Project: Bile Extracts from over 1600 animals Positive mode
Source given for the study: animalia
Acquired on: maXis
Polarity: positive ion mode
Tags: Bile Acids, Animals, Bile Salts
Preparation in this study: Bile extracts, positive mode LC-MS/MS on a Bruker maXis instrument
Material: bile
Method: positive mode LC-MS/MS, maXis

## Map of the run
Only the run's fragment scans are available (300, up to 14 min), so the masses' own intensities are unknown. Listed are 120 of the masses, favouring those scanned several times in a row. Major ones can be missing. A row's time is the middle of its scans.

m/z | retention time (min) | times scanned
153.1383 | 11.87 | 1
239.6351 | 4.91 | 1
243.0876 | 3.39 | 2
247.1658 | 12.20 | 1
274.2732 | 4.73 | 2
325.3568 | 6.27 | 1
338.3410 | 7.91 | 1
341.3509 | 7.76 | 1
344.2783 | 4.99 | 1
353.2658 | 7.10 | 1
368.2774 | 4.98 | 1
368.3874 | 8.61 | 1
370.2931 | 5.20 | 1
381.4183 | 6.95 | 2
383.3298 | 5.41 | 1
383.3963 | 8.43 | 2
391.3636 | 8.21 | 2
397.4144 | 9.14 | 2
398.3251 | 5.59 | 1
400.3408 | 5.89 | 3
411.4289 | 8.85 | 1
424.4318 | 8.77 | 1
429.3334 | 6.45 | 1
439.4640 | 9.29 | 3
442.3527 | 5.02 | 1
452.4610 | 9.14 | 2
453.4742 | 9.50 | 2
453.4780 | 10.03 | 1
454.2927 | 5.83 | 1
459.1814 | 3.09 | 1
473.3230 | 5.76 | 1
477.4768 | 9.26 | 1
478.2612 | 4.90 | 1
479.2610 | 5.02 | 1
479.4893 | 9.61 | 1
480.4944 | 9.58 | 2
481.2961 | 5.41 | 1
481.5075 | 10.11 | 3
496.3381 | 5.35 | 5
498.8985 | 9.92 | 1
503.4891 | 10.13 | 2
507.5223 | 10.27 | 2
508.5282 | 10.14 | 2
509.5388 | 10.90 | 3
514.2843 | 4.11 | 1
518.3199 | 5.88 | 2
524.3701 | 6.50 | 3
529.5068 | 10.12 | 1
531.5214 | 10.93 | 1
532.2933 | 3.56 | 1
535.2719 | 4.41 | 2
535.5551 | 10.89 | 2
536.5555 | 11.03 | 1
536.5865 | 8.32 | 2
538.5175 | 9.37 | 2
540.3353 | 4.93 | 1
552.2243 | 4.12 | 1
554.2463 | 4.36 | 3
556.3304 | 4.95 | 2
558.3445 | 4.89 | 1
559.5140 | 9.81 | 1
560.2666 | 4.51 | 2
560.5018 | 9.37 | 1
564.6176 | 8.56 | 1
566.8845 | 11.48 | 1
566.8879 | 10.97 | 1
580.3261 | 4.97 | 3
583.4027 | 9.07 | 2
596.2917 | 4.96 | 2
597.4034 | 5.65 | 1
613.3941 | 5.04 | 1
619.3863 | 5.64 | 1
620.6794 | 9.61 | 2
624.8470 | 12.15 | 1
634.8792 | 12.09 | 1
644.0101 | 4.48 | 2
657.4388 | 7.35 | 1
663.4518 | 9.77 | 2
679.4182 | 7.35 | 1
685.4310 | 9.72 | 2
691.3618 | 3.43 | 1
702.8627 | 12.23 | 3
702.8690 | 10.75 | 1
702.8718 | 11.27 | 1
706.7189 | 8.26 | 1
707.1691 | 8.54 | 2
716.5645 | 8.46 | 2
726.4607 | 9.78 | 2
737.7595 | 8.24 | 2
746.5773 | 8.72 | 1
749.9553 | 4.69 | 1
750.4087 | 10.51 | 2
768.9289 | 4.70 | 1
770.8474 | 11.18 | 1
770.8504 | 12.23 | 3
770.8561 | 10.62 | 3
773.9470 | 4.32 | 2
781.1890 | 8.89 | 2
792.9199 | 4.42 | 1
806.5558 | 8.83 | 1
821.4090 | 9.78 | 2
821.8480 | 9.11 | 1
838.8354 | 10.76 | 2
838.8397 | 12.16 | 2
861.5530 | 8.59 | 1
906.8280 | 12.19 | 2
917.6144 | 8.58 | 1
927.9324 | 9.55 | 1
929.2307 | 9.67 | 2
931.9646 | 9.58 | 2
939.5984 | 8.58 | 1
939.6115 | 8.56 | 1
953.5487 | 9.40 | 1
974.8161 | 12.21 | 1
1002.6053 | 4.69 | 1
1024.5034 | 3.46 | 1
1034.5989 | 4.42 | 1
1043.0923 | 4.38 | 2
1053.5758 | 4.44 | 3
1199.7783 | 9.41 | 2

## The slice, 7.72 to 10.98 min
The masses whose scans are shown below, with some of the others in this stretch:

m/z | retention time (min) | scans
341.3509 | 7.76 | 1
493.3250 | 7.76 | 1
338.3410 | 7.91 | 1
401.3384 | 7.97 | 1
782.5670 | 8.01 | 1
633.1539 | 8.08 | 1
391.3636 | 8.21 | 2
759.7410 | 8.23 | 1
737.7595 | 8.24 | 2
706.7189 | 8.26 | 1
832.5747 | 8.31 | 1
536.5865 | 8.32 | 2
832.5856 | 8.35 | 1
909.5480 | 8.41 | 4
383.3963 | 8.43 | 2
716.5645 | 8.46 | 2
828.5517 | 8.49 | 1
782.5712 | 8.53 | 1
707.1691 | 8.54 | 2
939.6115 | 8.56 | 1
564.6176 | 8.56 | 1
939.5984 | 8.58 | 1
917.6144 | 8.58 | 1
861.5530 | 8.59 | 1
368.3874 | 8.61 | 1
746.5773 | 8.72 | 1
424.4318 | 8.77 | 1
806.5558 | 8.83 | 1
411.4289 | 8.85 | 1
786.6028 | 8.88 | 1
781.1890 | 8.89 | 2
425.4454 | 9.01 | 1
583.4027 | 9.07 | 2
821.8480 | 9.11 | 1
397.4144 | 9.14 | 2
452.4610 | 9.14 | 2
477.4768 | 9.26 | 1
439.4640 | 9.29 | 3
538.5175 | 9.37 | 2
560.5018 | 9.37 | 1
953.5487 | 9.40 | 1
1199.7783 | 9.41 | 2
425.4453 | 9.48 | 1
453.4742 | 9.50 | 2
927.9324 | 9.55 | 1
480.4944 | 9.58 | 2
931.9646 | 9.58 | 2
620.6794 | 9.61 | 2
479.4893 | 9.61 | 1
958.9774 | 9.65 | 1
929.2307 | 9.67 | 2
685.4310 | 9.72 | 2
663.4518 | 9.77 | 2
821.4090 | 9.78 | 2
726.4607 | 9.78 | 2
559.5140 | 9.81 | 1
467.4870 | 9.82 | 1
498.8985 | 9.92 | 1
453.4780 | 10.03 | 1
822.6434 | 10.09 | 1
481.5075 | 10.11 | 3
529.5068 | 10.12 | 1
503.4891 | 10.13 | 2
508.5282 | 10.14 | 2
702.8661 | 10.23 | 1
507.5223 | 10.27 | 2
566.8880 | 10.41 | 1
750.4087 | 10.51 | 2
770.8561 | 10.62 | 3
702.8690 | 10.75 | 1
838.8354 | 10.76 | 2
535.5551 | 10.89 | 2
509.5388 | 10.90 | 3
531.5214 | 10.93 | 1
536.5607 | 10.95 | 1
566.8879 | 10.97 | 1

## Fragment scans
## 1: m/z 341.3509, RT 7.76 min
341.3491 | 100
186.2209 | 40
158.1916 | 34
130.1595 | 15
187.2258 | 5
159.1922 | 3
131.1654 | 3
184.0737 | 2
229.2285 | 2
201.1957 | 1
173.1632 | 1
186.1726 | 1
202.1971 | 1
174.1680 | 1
Likely 1-dodecyl-3-octylurea, CCCCCCCCCCCCNC(=O)NCCCCCCCC or a close isomer (C21H44N2O, [M+H]+). Estimated probability 0.73. Class: Organic carbonic acids and derivatives.
Peak assignments: 341.3491: C21H45N2O+ (precursor); 229.2285: C13H29N2O+ (loss of C8H16); 186.2209: C12H28N+ (loss of C9H17NO); 158.1916: C10H24N+ (loss of C11H21NO); 130.1595: C8H20N+

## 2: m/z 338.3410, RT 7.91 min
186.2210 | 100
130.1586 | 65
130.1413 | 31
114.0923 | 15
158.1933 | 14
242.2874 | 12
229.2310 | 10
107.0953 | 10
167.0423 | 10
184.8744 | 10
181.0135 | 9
Tentative composition C22H44NO+. Estimated probability 0.50.
Peak assignments: 186.2210: C12H28N+ (loss of C10H16O); 130.1586: C8H20N+; 114.0923: C6H12NO+

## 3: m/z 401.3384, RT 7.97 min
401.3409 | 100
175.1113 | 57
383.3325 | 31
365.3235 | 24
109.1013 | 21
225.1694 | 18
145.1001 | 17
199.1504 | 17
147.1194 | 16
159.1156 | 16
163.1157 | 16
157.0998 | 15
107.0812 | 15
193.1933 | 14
Ion C27H45O2+, likely [M+H]+ of C27H44O2; structure open. Estimated probability 0.84. Class: Steroids and steroid derivatives.
Peak assignments: 401.3409: C27H45O2+ (precursor); 383.3325: C27H43O+ (loss of H2O); 193.1933: C14H25+; 175.1113: C12H15O+; 159.1156: C12H15+; 157.0998: C12H13+; 145.1001: C11H13+; 109.1013: C8H13+

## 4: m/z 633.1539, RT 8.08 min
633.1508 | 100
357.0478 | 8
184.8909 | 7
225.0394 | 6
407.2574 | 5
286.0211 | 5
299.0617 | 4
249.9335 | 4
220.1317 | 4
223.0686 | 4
Reads as siloxane background ion. This scan alone may not settle the call. Estimated probability 0.93.

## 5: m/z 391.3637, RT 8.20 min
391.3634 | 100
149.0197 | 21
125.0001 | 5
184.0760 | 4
The ion is C23H48N2NaO+. Another ion of the same compound would help confirm this.

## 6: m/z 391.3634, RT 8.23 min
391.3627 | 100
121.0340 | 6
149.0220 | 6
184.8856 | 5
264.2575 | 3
The ion is C23H48N2NaO+. Another ion of the same compound would help confirm this.

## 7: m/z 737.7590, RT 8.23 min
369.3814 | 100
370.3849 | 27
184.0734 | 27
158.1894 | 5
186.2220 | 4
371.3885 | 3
Tentative composition C46H97N4O2+. Estimated probability 0.78.
Peak assignments: 369.3814: C23H49N2O+; 186.2220: C12H28N+; 158.1894: C10H24N+

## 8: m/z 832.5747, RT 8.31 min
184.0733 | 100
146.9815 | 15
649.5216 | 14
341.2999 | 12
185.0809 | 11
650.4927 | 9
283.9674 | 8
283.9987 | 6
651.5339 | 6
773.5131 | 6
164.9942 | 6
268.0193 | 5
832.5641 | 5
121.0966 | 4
Ion C48H83NO8P+, likely [M+H]+ of C48H82NO8P; structure open. Estimated probability 0.77. Class: Glycerophospholipids. This scan alone may not settle the call.
Peak assignments: 773.5131: C45H74O8P+ (loss of C3H9N); 268.0193: C7H11NO8P+; 185.0809: C9H13O4+; 184.0733: C5H15NO4P+; 164.9942: C4H6O5P+

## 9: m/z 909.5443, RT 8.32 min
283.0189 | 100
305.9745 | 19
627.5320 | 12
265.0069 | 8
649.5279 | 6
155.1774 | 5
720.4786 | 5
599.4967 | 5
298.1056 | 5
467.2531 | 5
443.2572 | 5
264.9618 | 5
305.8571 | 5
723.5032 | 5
Ion C47H83NaO13P+, likely [M+Na]+ of C47H83O13P; structure open. Estimated probability 0.76.

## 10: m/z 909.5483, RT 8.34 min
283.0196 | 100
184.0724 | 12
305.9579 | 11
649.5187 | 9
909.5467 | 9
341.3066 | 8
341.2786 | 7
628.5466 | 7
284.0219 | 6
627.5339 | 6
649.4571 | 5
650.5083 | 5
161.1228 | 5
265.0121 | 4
Ion C47H83NaO13P+, likely [M+Na]+ of C47H83O13P; structure open. Estimated probability 0.73.
Peak assignments: 909.5467: C47H83NaO13P+ (precursor); 341.3066: C21H41O3+; 341.2786: C22H38NaO+

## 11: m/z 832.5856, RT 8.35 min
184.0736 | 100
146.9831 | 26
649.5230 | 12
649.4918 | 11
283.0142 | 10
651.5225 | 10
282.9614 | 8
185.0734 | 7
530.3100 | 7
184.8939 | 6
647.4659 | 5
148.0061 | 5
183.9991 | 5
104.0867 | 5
Probably PC 40:7, C48H82NO8P, as [M+H]+. Estimated probability 0.84.
Peak assignments: 649.5230: C43H69O4+ (loss of C5H14NO4P); 647.4659: C35H68O8P+ (loss of C13H15N); 283.0142: C15H8O4P+; 183.9991: C3H7NO6P+; 146.9831: C4H4O4P+

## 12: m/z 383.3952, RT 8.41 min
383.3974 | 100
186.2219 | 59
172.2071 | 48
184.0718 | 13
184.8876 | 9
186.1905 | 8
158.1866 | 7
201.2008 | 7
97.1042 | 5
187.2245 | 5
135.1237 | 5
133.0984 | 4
By mass alone: 172.2071 C11H26N+. Candidate ion formulas, none certain: C24H51N2O+, score 0.12.

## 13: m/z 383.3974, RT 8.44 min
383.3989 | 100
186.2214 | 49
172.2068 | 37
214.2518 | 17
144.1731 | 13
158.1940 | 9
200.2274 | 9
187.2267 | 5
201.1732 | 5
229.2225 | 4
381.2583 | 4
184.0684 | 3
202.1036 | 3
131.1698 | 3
Tentative composition C24H51N2O+. Estimated probability 0.56.
Peak assignments: 383.3989: C24H51N2O+ (precursor); 214.2518: C14H32N+ (loss of C10H19NO); 186.2214: C12H28N+ (loss of C12H23NO); 172.2068: C11H26N+; 144.1731: C9H22N+

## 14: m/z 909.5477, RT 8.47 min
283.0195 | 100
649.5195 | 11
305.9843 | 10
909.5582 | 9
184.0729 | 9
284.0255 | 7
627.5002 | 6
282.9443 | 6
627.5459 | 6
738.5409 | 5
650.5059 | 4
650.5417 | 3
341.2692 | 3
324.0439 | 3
Probably PI 38:4, C47H83O13P, as [M+Na]+. Estimated probability 0.76.
Peak assignments: 282.9443: C4H5NaO11P+

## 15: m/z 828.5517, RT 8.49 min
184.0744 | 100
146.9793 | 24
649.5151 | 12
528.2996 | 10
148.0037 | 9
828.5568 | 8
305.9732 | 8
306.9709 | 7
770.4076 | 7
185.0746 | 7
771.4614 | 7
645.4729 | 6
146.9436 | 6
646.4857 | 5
Tentative composition C48H79NO8P+. Estimated probability 0.80.

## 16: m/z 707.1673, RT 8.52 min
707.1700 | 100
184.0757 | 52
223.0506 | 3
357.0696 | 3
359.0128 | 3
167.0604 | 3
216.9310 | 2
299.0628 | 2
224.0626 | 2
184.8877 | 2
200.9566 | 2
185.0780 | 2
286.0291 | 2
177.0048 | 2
Reads as siloxane background ion. This scan alone may not settle the call. Estimated probability 0.93.

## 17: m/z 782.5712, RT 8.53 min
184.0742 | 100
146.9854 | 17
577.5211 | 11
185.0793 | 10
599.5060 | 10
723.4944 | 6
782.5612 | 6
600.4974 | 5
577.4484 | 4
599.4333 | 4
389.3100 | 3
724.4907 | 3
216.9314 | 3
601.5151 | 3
The ion is C42H82NNaO8P+. Estimated probability 0.92. Class: Glycerophospholipids. This scan alone may not settle the call.
Peak assignments: 782.5612: C42H82NNaO8P+ (precursor); 723.4944: C39H73NaO8P+ (loss of C3H9N); 600.4974: C36H67NNaO4+ (loss of C6H15O4P); 599.5060: C39H67O4+; 146.9854: C4H4O4P+

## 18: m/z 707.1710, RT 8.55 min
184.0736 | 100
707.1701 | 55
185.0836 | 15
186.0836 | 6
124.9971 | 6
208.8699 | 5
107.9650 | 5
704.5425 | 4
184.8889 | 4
Reads as siloxane background ion. This scan alone may not settle the call. Estimated probability 0.93.

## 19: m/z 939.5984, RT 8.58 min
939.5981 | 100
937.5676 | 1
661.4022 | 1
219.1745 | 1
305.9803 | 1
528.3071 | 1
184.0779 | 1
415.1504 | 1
Tentative composition C51H88O13P+. This scan alone may not settle the call. Estimated probability 0.71.
Peak assignments: 939.5981: C51H88O13P+ (precursor); 661.4022: C34H62O10P+; 219.1745: C15H23O+

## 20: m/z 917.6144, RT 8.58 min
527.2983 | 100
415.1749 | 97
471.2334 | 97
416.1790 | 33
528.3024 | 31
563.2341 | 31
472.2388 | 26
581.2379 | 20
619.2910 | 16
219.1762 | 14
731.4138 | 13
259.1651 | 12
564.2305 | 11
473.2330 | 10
[M+H]+ of C56H84O10; best candidate, uncertain: CC(C)(C)c1cc(CCC(=O)OCC(CO)(COC(=O)CCc2cc(C(C)(C)C)c(O)c(C(C)(C)C)c2)COC(=O)CCc2cc(C(C)(C)C)c(O)c(C(C)(C)C)c2)cc(C(C)(C)C)c1O. This scan alone may not settle the call. Estimated probability 0.68.
Peak assignments: 731.4138: C44H59O9+ (loss of C12H26O); 619.2910: C36H43O9+; 581.2379: C32H37O10+; 527.2983: C31H43O7+; 415.1749: C23H27O7+
Ranked candidates for C56H84O10 [M+H]+: CC(C)(C)c1cc(CCC(=O)OCC(CO)(COC(=O)CCc2cc(C(C)(C)C)c(O)c(C(C)(C)C)c2)COC(=O)CCc2cc(C(C)(C)C)c(O)c(C(C)(C)C)c2)cc(C(C)(C)C)c1O (0.68); something else (0.32)

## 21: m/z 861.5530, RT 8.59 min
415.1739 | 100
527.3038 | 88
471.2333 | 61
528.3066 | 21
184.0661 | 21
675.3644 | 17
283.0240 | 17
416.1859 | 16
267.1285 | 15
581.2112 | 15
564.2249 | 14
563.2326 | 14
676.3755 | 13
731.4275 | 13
Tentative composition C46H83KN2O8P+. Another ion of the same compound would help confirm this. Estimated probability 0.62.
Peak assignments: 676.3755: C35H60KNO7P+ (loss of C11H23NO); 563.2326: C26H41KN2O7P+

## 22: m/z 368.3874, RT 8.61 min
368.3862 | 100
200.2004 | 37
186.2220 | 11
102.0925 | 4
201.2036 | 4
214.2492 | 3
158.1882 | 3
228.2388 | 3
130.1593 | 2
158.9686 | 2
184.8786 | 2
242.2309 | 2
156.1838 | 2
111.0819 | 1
[M+H]+ of C24H49NO; a weak lead is N-dodecyldodecanamide, CCCCCCCCCCCCNC(=O)CCCCCCCCCCC or something close to it. Estimated probability 0.63. Class: Fatty Acyls.
Peak assignments: 368.3862: C24H50NO+ (precursor); 200.2004: C12H26NO+ (loss of C12H24); 186.2220: C12H28N+ (loss of C12H22O); 130.1593: C8H20N+; 102.0925: C5H12NO+

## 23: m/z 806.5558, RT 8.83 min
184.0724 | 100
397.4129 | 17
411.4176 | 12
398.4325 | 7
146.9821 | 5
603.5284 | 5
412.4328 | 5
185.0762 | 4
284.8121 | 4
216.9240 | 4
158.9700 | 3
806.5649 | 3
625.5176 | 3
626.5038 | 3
A weak lead: PC 38:7, C46H78NO8P, [M+H]+. The selected precursor is its M+2 isotope peak. Estimated probability 0.64.

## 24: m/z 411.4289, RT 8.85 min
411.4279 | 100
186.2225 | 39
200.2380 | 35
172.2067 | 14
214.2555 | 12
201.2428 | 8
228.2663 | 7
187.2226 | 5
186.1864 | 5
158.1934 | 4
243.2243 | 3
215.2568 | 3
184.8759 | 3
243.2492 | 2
By mass alone: 172.2067 C11H26N+. Candidate ion formulas, none certain: C26H55N2O+, score 0.26.

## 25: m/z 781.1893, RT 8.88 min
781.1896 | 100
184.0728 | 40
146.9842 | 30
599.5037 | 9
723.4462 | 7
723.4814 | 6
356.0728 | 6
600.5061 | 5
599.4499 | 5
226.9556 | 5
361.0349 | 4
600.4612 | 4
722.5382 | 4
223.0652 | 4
Reads as siloxane background ion. This scan alone may not settle the call. Estimated probability 0.93.

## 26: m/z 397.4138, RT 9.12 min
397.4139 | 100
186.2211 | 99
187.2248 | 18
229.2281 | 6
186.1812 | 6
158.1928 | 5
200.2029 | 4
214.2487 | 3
Candidate ion formulas, none certain: C25H53N2O+, score 0.16.

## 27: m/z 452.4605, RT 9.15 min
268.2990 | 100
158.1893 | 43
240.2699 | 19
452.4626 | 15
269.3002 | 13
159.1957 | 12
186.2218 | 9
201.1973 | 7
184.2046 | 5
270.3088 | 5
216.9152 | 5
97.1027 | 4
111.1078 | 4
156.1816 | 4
Tentative composition C29H59N2O+. The selected precursor is its M+1 isotope peak. Estimated probability 0.59.

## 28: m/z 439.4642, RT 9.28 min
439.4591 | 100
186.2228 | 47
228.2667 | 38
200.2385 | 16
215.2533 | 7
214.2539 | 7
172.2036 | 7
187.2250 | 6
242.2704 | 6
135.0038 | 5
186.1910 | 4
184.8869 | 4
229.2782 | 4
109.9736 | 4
Candidate ion formulas, none certain: C28H59N2O+, score 0.09.

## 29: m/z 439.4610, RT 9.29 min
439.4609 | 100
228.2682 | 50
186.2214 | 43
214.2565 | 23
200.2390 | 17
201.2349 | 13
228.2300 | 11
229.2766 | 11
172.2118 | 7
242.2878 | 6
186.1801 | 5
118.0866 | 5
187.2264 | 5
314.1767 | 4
Tentative composition C28H59N2O+. Another ion of the same compound would help confirm this. Estimated probability 0.65.
Peak assignments: 439.4609: C28H59N2O+ (precursor); 228.2682: C15H34N+; 228.2300: C14H30NO+; 186.2214: C12H28N+

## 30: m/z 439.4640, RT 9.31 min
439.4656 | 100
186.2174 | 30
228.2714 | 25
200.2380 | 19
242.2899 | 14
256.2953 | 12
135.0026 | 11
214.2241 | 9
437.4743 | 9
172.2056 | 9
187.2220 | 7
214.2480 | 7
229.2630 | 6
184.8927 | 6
By mass alone: 172.2056 C11H26N+.

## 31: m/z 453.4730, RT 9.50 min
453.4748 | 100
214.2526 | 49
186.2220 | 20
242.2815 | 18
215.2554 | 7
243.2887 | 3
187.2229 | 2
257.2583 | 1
Likely 1-dodecyl-3-hexadecylurea, CCCCCCCCCCCCCCCCNC(=O)NCCCCCCCCCCCC or a close isomer (C29H60N2O, [M+H]+). Estimated probability 0.74.
Peak assignments: 453.4748: C29H61N2O+ (precursor); 242.2815: C16H36N+; 214.2526: C14H32N+; 186.2220: C12H28N+

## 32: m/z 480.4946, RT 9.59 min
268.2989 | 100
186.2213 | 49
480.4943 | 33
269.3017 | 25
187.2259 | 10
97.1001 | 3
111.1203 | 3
Ion C31H63N2O+, likely [M+H]+ of C31H62N2O; structure open. The selected precursor is its M+1 isotope peak. Estimated probability 0.87.

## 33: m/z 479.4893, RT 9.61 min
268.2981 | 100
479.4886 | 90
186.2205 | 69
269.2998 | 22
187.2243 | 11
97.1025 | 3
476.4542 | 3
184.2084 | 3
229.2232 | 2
Ion C31H63N2O+, likely [M+H]+ of C31H62N2O; structure open. Estimated probability 0.94.
Peak assignments: 479.4886: C31H63N2O+ (precursor); 268.2981: C18H38N+; 186.2205: C12H28N+
Ranked candidates for C31H62N2O [M+H]+: CCCCCCCCC=CCCCCCCCCNC(=O)NCCCCCCCCCCCC (in silico) (0.18); something else (0.82)

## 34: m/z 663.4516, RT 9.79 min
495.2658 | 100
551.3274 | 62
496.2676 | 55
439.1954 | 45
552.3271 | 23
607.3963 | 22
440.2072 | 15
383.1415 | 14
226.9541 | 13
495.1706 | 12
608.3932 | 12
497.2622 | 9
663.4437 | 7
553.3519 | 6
Likely Tris(2,4-di-tert-butylphenyl)phosphate, CC(C)(C)c1ccc(OP(=O)(Oc2ccc(C(C)(C)C)cc2C(C)(C)C)Oc2ccc(C(C)(C)C)cc2C(C)(C)C)c(C(C)(C)C)c1 (C42H63O4P, [M+H]+). Estimated probability 0.82. Class: Organic phosphoric acids and derivatives.
Peak assignments: 551.3274: C34H48O4P+ (loss of C8H16); 495.2658: C30H40O4P+ (loss of C12H24); 383.1415: C22H24O4P+
Ranked candidates for C42H63O4P [M+H]+: Tris(2,4-di-tert-butylphenyl)phosphate, CC(C)(C)c1ccc(OP(=O)(Oc2ccc(C(C)(C)C)cc2C(C)(C)C)Oc2ccc(C(C)(C)C)cc2C(C)(C)C)c(C(C)(C)C)c1 (0.82); something else (0.18)

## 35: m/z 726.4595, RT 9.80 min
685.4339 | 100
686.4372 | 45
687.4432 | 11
Candidate ion formulas, none certain: C35H68NO14+, score 0.55.

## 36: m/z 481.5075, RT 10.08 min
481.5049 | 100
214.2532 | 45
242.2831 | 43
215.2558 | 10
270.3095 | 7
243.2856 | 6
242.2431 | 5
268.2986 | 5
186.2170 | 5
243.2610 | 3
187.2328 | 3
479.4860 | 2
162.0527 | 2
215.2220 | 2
Ion C31H65N2O+, likely [M+H]+ of C31H64N2O; structure open. This scan alone may not settle the call. Estimated probability 0.82.
Peak assignments: 481.5049: C31H65N2O+ (precursor); 268.2986: C18H38N+; 242.2831: C16H36N+; 214.2532: C14H32N+
Ranked candidates for C31H64N2O [M+H]+: 1-dodecyl-3-octadecylurea, CCCCCCCCCCCCCCCCCCNC(=O)NCCCCCCCCCCCC (0.17); CCCCCCCCCCCCCCCCNC(=O)NCCCCCCCCCCCCCC (in silico) (0.14); something else (0.69)

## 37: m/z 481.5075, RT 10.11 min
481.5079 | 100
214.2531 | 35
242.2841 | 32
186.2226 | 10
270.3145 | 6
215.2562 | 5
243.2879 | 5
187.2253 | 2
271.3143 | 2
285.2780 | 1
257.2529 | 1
Ion C31H65N2O+, likely [M+H]+ of C31H64N2O; structure open. Estimated probability 0.88.
Peak assignments: 481.5079: C31H65N2O+ (precursor); 270.3145: C18H40N+; 242.2841: C16H36N+; 214.2531: C14H32N+; 186.2226: C12H28N+
Ranked candidates for C31H64N2O [M+H]+: 1-dodecyl-3-octadecylurea, CCCCCCCCCCCCCCCCCCNC(=O)NCCCCCCCCCCCC (0.21); CCCCCCCCCCCCCCCCNC(=O)NCCCCCCCCCCCCCC (in silico) (0.17); something else (0.62)

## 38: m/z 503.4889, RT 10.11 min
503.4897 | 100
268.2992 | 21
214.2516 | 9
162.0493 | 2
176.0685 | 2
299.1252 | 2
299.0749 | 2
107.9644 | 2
Comes out with scan 36, and the two masses fit one molecule, C31H64N2O, as [M+H]+ there and [M+Na]+ here. So this ion is probably C31H64N2NaO+.
Peak assignments: 503.4897: C31H64N2NaO+ (precursor); 268.2992: C18H38N+; 214.2516: C14H32N+

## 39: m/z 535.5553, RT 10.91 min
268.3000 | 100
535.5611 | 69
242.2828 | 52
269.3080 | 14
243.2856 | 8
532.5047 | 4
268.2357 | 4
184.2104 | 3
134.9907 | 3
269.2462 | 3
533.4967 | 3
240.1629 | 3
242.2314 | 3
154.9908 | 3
Candidate ion formulas, none certain: C35H71N2O+, score 0.52. The first would be C35H70N2O as [M+H]+. If C35H71N2O+: assigned ions: 268.3000 C18H38N+, 242.2828 C16H36N+.

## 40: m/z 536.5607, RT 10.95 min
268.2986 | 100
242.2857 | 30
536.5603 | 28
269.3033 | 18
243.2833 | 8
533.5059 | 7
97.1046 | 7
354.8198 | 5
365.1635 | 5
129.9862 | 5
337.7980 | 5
Ion C35H71N2O+, likely [M+H]+ of C35H70N2O; structure open. The selected precursor is its M+1 isotope peak. Estimated probability 0.82.

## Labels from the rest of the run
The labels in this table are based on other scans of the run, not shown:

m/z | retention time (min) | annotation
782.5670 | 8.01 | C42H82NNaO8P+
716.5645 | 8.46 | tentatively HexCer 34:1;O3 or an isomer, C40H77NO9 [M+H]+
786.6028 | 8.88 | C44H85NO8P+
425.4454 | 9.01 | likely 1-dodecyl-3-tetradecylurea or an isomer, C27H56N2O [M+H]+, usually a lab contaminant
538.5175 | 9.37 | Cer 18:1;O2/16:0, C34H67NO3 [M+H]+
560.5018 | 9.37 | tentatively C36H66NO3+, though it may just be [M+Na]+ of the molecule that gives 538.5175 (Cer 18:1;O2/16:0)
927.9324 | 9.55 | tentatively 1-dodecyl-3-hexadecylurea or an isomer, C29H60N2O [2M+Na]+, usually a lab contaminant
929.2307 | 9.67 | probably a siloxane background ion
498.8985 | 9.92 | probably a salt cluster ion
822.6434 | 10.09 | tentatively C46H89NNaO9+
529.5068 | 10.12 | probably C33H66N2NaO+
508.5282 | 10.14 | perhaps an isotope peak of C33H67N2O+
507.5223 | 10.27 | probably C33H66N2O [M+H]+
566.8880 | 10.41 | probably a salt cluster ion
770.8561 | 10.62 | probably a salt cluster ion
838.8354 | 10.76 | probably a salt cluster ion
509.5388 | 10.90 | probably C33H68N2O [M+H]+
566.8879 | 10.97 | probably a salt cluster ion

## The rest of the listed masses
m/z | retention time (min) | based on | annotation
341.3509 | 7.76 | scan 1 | likely 1-dodecyl-3-octylurea or an isomer, C21H44N2O [M+H]+, usually a lab contaminant
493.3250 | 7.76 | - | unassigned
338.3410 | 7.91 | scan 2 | tentatively C22H44NO+
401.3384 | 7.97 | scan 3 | probably C27H44O2 [M+H]+
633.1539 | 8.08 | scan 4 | probably a siloxane background ion
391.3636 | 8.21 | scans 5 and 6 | probably C23H48N2NaO+
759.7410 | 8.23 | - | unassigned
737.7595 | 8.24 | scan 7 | tentatively C46H97N4O2+
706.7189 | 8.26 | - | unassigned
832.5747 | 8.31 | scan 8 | probably C48H82NO8P [M+H]+
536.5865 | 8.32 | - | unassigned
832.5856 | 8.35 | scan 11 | likely PC 40:7, C48H82NO8P [M+H]+
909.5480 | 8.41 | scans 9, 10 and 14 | likely PI 38:4, C47H83O13P [M+Na]+
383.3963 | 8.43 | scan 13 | tentatively C24H51N2O+
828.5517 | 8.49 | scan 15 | tentatively C48H79NO8P+
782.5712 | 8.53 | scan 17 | probably C42H82NNaO8P+
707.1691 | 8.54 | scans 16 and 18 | probably a siloxane background ion
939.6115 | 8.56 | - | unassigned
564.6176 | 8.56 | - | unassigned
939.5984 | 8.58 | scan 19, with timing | tentatively C51H88O13P+, though it may just be [M+Na]+ of the molecule that gives 917.6144 (C56H84O10), usually a lab contaminant
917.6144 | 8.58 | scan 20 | tentatively CC(C)(C)c1cc(CCC(=O)OCC(CO)(COC(=O)CCc2cc(C(C)(C)C)c(O)c(C(C)(C)C)c2)COC(=O)CCc2cc(C(C)(C)C)c(O)c(C(C)(C)C)c2)cc(C(C)(C)C)c1O, C56H84O10 [M+H]+, usually a lab contaminant
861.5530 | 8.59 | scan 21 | tentatively C46H83KN2O8P+
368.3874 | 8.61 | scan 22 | tentatively N-dodecyldodecanamide or an isomer, C24H49NO [M+H]+, usually a lab contaminant
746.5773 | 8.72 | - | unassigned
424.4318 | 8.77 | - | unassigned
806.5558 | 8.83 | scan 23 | perhaps an isotope peak of C46H79NO8P+
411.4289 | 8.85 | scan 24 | unassigned
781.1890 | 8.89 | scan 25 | probably a siloxane background ion
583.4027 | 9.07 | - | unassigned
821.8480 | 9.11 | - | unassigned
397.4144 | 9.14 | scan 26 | unassigned
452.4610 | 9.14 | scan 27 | perhaps an isotope peak of C29H59N2O+
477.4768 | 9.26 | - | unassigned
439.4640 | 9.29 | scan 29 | tentatively C28H59N2O+
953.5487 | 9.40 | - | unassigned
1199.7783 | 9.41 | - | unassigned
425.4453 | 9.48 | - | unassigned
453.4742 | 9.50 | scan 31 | likely 1-dodecyl-3-hexadecylurea or an isomer, C29H60N2O [M+H]+, usually a lab contaminant
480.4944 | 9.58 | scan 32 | perhaps an isotope peak of C31H63N2O+
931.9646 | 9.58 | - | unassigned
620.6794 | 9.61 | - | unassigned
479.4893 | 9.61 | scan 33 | probably C31H62N2O [M+H]+
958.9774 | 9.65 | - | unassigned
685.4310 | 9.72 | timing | probably [M+Na]+ of the molecule that gives 663.4518 (likely Tris(2,4-di-tert-butylphenyl)phosphate), usually a lab contaminant
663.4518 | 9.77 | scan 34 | likely Tris(2,4-di-tert-butylphenyl)phosphate, C42H63O4P [M+H]+, usually a lab contaminant
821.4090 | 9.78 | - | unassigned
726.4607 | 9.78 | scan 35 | unassigned
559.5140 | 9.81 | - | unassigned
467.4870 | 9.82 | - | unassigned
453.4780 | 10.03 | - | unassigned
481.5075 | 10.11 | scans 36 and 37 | probably C31H64N2O [M+H]+
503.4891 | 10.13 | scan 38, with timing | probably [M+Na]+ of the molecule that gives 481.5075 (C31H64N2O)
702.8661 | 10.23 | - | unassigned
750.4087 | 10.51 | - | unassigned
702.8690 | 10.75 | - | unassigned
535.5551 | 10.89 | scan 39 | unassigned
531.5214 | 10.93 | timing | probably [M+Na]+ of the molecule that gives 509.5388 (C33H68N2O)
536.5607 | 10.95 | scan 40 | perhaps an isotope peak of C35H71N2O+

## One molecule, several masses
- At 9.77 min, 2 masses probably come from one molecule, likely Tris(2,4-di-tert-butylphenyl)phosphate (C42H63O4P), usually a lab contaminant: 663.4518 [M+H]+ and 685.4310 [M+Na]+.
- At 10.11 min, 2 masses probably come from one molecule, C31H64N2O: 481.5075 [M+H]+ and 503.4891 [M+Na]+.
- At 10.90 min, 2 masses probably come from one molecule, C33H68N2O: 509.5388 [M+H]+ and 531.5214 [M+Na]+.